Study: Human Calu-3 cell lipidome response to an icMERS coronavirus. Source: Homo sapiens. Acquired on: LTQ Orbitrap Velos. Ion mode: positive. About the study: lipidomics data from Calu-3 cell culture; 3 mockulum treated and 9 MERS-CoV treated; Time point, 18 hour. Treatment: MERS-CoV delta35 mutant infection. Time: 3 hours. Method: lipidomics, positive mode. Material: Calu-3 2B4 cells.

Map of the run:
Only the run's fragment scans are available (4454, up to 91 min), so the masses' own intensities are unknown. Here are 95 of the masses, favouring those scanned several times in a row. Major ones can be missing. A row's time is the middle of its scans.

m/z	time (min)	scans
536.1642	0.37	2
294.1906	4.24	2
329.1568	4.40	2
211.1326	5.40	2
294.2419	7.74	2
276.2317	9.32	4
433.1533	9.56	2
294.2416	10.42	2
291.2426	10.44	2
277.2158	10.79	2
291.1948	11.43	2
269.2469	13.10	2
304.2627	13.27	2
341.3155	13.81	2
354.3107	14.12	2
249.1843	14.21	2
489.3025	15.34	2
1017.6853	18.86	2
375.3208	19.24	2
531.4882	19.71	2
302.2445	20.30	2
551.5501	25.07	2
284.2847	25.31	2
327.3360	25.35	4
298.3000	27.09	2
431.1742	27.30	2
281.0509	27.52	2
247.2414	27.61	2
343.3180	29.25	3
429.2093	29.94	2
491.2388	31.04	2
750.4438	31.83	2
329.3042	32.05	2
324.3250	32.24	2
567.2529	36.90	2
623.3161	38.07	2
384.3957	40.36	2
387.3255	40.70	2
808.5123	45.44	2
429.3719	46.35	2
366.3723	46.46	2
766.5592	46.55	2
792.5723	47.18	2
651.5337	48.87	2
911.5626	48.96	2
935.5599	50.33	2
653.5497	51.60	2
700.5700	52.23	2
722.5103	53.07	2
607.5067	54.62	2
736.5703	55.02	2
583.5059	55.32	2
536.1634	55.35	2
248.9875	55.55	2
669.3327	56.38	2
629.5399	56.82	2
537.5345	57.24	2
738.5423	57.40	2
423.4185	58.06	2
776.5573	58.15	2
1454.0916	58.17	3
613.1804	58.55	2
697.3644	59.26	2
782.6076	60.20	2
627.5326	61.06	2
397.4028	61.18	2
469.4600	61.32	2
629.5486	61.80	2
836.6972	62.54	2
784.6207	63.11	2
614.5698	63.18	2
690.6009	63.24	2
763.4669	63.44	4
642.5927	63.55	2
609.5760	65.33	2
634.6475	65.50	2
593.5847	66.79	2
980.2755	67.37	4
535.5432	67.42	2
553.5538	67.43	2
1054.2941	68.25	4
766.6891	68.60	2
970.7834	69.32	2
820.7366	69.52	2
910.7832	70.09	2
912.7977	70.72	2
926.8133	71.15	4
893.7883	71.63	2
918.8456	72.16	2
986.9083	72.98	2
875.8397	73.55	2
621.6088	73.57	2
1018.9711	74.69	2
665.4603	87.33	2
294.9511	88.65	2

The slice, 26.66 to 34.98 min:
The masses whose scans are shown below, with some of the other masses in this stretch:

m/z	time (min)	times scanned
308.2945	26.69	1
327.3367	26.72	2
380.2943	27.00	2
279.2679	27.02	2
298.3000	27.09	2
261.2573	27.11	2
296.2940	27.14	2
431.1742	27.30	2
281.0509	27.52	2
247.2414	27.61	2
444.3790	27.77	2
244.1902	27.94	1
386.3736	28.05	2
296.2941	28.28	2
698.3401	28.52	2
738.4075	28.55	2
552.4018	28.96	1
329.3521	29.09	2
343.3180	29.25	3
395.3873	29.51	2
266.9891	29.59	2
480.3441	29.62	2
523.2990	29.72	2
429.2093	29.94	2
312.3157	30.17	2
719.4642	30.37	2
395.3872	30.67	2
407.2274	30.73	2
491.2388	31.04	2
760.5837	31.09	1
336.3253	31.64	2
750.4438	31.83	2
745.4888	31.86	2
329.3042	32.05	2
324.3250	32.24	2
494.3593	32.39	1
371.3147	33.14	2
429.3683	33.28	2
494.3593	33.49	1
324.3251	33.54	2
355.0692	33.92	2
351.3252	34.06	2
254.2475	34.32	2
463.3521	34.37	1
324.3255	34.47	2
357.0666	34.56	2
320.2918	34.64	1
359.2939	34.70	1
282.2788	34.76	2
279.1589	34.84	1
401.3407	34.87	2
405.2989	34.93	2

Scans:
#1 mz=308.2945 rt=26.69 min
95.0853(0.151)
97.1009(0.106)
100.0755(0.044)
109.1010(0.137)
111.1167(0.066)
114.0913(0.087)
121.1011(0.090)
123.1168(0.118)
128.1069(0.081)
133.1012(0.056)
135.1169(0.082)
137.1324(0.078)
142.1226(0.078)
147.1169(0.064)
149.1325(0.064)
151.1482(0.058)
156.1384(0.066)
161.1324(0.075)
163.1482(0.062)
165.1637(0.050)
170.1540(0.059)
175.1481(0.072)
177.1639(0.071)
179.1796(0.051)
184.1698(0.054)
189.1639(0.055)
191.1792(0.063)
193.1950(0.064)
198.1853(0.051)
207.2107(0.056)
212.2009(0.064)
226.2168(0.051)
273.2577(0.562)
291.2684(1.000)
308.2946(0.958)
The ion is C20H38NO+. Confidence 0.99.
Assigned peaks: 95.0853 C7H11+ | 97.1009 C7H13+ | 100.0755 C5H10NO+ | 109.1010 C8H13+ | 111.1167 C8H15+ | 114.0913 C6H12NO+ | 121.1011 C9H13+ | 123.1168 C9H15+ | 128.1069 C7H14NO+ | 133.1012 C10H13+ | 135.1169 C10H15+ | 137.1324 C10H17+ | 142.1226 C8H16NO+ | 147.1169 C11H15+ | 149.1325 C11H17+ | 151.1482 C11H19+ | 156.1384 C9H18NO+ | 161.1324 C12H17+ | 163.1482 C12H19+ | 165.1637 C12H21+ | 170.1540 C10H20NO+ | 177.1639 C13H21+ | 179.1796 C13H23+ | 184.1698 C11H22NO+ | 191.1792 C14H23+ | 193.1950 C14H25+ | 198.1853 C12H24NO+ | 207.2107 C15H27+ | 212.2009 C13H26NO+ | 226.2168 C14H28NO+ | 273.2577 C20H33+ | 291.2684 C20H35O+ | 308.2946 C20H38NO+ (precursor)

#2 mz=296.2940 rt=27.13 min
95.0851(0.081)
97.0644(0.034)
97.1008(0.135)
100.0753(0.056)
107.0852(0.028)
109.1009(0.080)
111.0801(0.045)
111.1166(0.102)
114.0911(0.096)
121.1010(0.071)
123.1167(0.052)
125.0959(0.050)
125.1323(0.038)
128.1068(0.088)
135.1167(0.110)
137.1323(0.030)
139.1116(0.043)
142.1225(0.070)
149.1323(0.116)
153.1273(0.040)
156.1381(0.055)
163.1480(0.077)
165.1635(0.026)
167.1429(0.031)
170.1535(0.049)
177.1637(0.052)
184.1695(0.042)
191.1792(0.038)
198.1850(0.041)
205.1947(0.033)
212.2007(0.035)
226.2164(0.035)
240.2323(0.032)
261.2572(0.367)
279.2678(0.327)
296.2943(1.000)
The ion is C19H38NO+. Confidence 0.99.
Assigned peaks: 95.0851 C7H11+ | 97.0644 C6H9O+ | 97.1008 C7H13+ | 100.0753 C5H10NO+ | 107.0852 C8H11+ | 109.1009 C8H13+ | 111.0801 C7H11O+ | 111.1166 C8H15+ | 114.0911 C6H12NO+ | 121.1010 C9H13+ | 123.1167 C9H15+ | 125.0959 C8H13O+ | 125.1323 C9H17+ | 128.1068 C7H14NO+ | 135.1167 C10H15+ | 137.1323 C10H17+ | 139.1116 C9H15O+ | 142.1225 C8H16NO+ | 149.1323 C11H17+ | 153.1273 C10H17O+ | 156.1381 C9H18NO+ | 165.1635 C12H21+ | 167.1429 C11H19O+ | 170.1535 C10H20NO+ | 184.1695 C11H22NO+ | 198.1850 C12H24NO+ | 212.2007 C13H26NO+ | 226.2164 C14H28NO+ | 240.2323 C15H30NO+ | 261.2572 C19H33+ | 279.2678 C19H35O+ | 296.2943 C19H38NO+ (precursor)

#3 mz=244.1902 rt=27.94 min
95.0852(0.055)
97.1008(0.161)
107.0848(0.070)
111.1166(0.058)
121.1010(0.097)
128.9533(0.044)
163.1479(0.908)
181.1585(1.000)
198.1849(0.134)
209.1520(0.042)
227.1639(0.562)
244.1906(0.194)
The ion is C13H26NO3+. Confidence 1.00.
Assigned peaks: 95.0852 C7H11+ | 97.1008 C7H13+ | 107.0848 C8H11+ | 111.1166 C8H15+ | 121.1010 C9H13+ | 163.1479 C12H19+ | 181.1585 C12H21O+ | 198.1849 C12H24NO+ | 227.1639 C13H23O3+ | 244.1906 C13H26NO3+ (precursor)

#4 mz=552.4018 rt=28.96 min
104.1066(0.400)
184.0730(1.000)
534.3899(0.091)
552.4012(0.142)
Fragments are those of a lysophosphatidylcholine. Mass fits LPC 20:0, C28H58NO7P, as [M+H]+. The spectrum gives chain length, not branching or attachment site.
Assigned peaks: 104.1066 C5H14NO+ | 184.0730 C5H15NO4P+ | 534.3899 C28H57NO6P+ | 552.4012 C28H59NO7P+ (precursor)

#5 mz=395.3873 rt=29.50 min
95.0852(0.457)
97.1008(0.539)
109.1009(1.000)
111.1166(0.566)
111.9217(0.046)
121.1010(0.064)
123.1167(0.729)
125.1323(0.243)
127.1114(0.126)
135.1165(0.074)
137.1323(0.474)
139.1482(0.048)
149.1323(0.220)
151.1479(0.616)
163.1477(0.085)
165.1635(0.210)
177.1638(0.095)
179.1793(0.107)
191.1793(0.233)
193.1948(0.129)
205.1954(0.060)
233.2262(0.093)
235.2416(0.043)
Ion C26H51O2+, likely [M+H]+ of C26H50O2; structure open. Confidence 0.80.
Assigned peaks: 95.0852 C7H11+ | 97.1008 C7H13+ | 109.1009 C8H13+ | 111.1166 C8H15+ | 121.1010 C9H13+ | 123.1167 C9H15+ | 125.1323 C9H17+ | 127.1114 C8H15O+ | 135.1165 C10H15+ | 137.1323 C10H17+ | 139.1482 C10H19+ | 149.1323 C11H17+ | 151.1479 C11H19+ | 163.1477 C12H19+ | 165.1635 C12H21+ | 177.1638 C13H21+ | 179.1793 C13H23+ | 191.1793 C14H23+ | 193.1948 C14H25+ | 205.1954 C15H25+ | 235.2416 C17H31+

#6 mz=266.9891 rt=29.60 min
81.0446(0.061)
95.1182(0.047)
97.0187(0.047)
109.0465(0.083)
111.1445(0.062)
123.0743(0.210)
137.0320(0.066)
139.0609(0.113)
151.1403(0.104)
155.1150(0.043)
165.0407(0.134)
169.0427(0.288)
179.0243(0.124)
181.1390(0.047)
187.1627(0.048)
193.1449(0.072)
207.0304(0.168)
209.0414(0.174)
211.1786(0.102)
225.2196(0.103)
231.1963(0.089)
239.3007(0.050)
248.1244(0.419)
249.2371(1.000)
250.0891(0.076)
Reads as inorganic or metal-containing ion. This scan alone may not settle the call. Confidence 0.78.

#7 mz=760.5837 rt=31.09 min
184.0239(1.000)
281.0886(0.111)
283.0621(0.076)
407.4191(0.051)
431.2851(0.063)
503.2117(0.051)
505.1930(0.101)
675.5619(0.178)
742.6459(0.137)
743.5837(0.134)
The ion is C42H83NO8P+. Confidence 0.95. Likely class: Glycerophospholipids.
Assigned peaks: 184.0239 C7H6NO5+

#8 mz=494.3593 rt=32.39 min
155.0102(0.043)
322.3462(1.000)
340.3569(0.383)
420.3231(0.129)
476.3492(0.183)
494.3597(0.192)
[M+H]+ of LPE O-20:1, C25H52NO6P. Confidence 0.91.
Assigned peaks: 155.0102 C3H8O5P+ | 322.3462 C22H44N+ | 340.3569 C22H46NO+ | 420.3231 C22H47NO4P+ | 476.3492 C25H51NO5P+ | 494.3597 C25H53NO6P+ (precursor)

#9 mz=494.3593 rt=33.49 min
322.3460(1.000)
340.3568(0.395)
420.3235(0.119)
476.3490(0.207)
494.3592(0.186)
[M+H]+ of LPE O-20:1, C25H52NO6P. Confidence 0.91.
Assigned peaks: 322.3460 C22H44N+ | 340.3568 C22H46NO+ | 420.3235 C22H47NO4P+ | 476.3490 C25H51NO5P+ | 494.3592 C25H53NO6P+ (precursor)

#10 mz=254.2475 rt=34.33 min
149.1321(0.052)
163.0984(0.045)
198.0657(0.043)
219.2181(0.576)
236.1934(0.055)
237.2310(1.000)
The ion is C16H32NO+. This scan alone may not settle the call. Much of the strong signal is not assigned to this ion.

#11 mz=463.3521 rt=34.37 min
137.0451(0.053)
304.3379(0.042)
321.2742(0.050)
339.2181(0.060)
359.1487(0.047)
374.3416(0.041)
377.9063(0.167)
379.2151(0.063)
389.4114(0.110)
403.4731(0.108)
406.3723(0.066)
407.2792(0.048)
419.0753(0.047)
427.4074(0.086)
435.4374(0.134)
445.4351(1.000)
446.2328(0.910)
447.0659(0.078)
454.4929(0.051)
Best ion formula, uncertain: C27H47N2O4+. This scan alone may not settle the call. Much of the strong signal is not assigned to this ion.

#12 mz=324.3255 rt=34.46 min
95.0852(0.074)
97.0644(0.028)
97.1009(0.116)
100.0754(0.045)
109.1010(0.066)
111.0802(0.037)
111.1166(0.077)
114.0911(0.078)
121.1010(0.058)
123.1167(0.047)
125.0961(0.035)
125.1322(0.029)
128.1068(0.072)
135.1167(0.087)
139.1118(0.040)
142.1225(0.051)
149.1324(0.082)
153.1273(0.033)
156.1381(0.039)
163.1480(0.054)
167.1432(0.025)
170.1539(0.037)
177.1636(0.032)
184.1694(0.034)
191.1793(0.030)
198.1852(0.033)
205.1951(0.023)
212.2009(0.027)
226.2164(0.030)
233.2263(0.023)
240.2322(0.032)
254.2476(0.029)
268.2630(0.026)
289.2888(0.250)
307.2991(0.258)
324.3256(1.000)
Ion C21H42NO+, likely [M+H]+ of C21H41NO; structure open. Confidence 0.94. Likely class: Fatty Acyls.
Assigned peaks: 95.0852 C7H11+ | 97.0644 C6H9O+ | 97.1009 C7H13+ | 100.0754 C5H10NO+ | 109.1010 C8H13+ | 111.0802 C7H11O+ | 111.1166 C8H15+ | 114.0911 C6H12NO+ | 121.1010 C9H13+ | 123.1167 C9H15+ | 125.0961 C8H13O+ | 125.1322 C9H17+ | 128.1068 C7H14NO+ | 135.1167 C10H15+ | 139.1118 C9H15O+ | 142.1225 C8H16NO+ | 149.1324 C11H17+ | 153.1273 C10H17O+ | 156.1381 C9H18NO+ | 163.1480 C12H19+ | 167.1432 C11H19O+ | 170.1539 C10H20NO+ | 177.1636 C13H21+ | 184.1694 C11H22NO+ | 198.1852 C12H24NO+ | 212.2009 C13H26NO+ | 226.2164 C14H28NO+ | 240.2322 C15H30NO+ | 254.2476 C16H32NO+ | 268.2630 C17H34NO+ | 289.2888 C21H37+ | 307.2991 C21H39O+ | 324.3256 C21H42NO+ (precursor)

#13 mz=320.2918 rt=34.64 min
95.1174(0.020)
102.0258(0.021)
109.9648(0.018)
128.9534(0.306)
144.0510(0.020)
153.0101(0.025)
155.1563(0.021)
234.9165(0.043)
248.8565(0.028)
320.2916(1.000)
The ion is C19H39NNaO+. Another ion of the same compound would help confirm this.

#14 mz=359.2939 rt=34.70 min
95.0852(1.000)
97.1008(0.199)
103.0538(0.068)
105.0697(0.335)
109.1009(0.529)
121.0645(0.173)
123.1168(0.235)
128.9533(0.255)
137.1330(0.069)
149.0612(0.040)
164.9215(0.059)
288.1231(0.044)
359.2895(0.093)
The ion is C24H39O2+. Confidence 0.99.
Structure candidates, most likely first: 1-Phenyloctadecane-1,3-dione, CCCCCCCCCCCCCCCC(=O)CC(=O)c1ccccc1 as [M+H]+ (13%) | [(2R)-2-hydroxy-2-phenylethyl] hexadecanoate, CCCCCCCCCCCCCCCC(=O)OCC(O)c1ccccc1 as [M+H-H2O]+ (4%) | (4-ethenylphenyl) hexadecanoate, C=Cc1ccc(OC(=O)CCCCCCCCCCCCCCC)cc1 as [M+H]+ (3%) | [(Z)-2-phenylethenyl] hexadecanoate, CCCCCCCCCCCCCCCC(=O)OC=Cc1ccccc1 as [M+H]+ (in silico) (3%) | other (77%)
Assigned peaks: 95.0852 C7H11+ | 97.1008 C7H13+ | 103.0538 C8H7+ | 105.0697 C8H9+ | 109.1009 C8H13+ | 121.0645 C8H9O+ | 123.1168 C9H15+ | 137.1330 C10H17+

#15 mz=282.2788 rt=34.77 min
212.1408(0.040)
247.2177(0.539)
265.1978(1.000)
Best ion formula, uncertain: C18H36NO+. This scan alone may not settle the call. Much of the strong signal is not assigned to this ion.

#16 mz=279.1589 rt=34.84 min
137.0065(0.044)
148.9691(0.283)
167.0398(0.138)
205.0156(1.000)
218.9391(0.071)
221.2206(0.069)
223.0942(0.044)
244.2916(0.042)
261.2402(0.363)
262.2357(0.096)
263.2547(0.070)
Best ion formula, uncertain: C16H23O4+. This scan alone may not settle the call. Much of the strong signal is not assigned to this ion.

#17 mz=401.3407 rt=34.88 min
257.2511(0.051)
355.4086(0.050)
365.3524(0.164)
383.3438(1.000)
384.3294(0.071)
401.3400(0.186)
The ion is C27H45O2+. This scan alone may not settle the call. Much of the strong signal is not assigned to this ion.

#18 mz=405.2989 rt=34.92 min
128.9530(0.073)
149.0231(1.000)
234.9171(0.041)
Best ion formula, uncertain: C25H41O4+. This scan alone may not settle the call. Confidence 0.75.
Assigned peaks: 149.0231 C8H5O3+

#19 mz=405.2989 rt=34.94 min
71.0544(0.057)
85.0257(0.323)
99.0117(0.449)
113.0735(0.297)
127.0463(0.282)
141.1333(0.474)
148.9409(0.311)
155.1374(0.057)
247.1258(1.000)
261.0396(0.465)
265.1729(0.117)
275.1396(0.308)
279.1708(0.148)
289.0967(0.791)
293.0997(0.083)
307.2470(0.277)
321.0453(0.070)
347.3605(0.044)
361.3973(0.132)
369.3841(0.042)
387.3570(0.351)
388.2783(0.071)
Best ion formula, uncertain: C25H41O4+. This scan alone may not settle the call. Much of the strong signal is not assigned to this ion.

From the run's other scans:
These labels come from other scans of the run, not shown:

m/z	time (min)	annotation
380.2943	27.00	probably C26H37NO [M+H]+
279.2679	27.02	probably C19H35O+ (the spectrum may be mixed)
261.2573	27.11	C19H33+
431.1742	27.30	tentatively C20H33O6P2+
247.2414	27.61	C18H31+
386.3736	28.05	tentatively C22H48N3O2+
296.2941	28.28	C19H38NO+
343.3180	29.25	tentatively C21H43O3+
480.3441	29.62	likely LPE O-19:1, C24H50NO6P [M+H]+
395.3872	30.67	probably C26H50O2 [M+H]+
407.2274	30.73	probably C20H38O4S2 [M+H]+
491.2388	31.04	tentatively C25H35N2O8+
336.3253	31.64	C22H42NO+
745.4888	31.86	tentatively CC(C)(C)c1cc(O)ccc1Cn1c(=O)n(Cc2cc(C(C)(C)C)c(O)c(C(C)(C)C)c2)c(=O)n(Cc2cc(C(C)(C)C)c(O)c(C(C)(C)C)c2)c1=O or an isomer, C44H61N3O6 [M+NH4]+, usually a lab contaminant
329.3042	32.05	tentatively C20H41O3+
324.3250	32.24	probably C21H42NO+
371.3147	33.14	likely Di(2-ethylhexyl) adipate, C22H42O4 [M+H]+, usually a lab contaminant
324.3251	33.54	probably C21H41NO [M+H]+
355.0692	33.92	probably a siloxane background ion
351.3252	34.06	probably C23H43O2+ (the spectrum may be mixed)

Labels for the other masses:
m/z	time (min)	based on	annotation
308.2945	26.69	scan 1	C20H38NO+
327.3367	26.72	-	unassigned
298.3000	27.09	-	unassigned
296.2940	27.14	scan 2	C19H38NO+
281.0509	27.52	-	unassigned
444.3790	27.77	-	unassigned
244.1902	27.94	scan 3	C13H26NO3+
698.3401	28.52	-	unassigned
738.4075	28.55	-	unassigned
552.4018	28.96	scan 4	LPC 20:0, C28H58NO7P [M+H]+
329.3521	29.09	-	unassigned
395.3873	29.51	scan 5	probably C26H50O2 [M+H]+
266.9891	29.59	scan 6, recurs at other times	probably an inorganic or metal-containing ion (perhaps background, or a peak's tail)
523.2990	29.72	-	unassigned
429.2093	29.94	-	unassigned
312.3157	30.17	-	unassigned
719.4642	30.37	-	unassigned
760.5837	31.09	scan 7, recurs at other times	C42H83NO8P+ (perhaps background, or a peak's tail)
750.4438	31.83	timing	probably [M+Na]+ of the molecule that gives 745.4888 (C44H61N3O6), usually a lab contaminant
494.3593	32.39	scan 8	LPE O-20:1, C25H52NO6P [M+H]+
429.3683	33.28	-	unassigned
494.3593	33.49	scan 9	LPE O-20:1, C25H52NO6P [M+H]+
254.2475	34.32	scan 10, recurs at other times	probably C16H32NO+ (the spectrum may be mixed) (perhaps background, or a peak's tail)
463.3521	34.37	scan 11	tentatively C27H47N2O4+ (the spectrum may be mixed)
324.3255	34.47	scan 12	probably C21H41NO [M+H]+
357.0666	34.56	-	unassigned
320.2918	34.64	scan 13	probably C19H39NNaO+
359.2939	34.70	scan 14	C24H39O2+
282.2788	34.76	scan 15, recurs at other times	tentatively C18H36NO+ (the spectrum may be mixed) (perhaps background, or a peak's tail)
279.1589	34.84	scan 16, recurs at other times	tentatively C16H23O4+ (the spectrum may be mixed) (perhaps background, or a peak's tail)
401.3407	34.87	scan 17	probably C27H45O2+ (the spectrum may be mixed)
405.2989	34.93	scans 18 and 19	tentatively C25H41O4+

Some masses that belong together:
- At 31.86 min, 2 masses probably come from one molecule, tentatively CC(C)(C)c1cc(O)ccc1Cn1c(=O)n(Cc2cc(C(C)(C)C)c(O)c(C(C)(C)C)c2)c(=O)n(Cc2cc(C(C)(C)C)c(O)c(C(C)(C)C)c2)c1=O or an isomer (C44H61N3O6), usually a lab contaminant: 745.4888 [M+NH4]+ and 750.4438 [M+Na]+.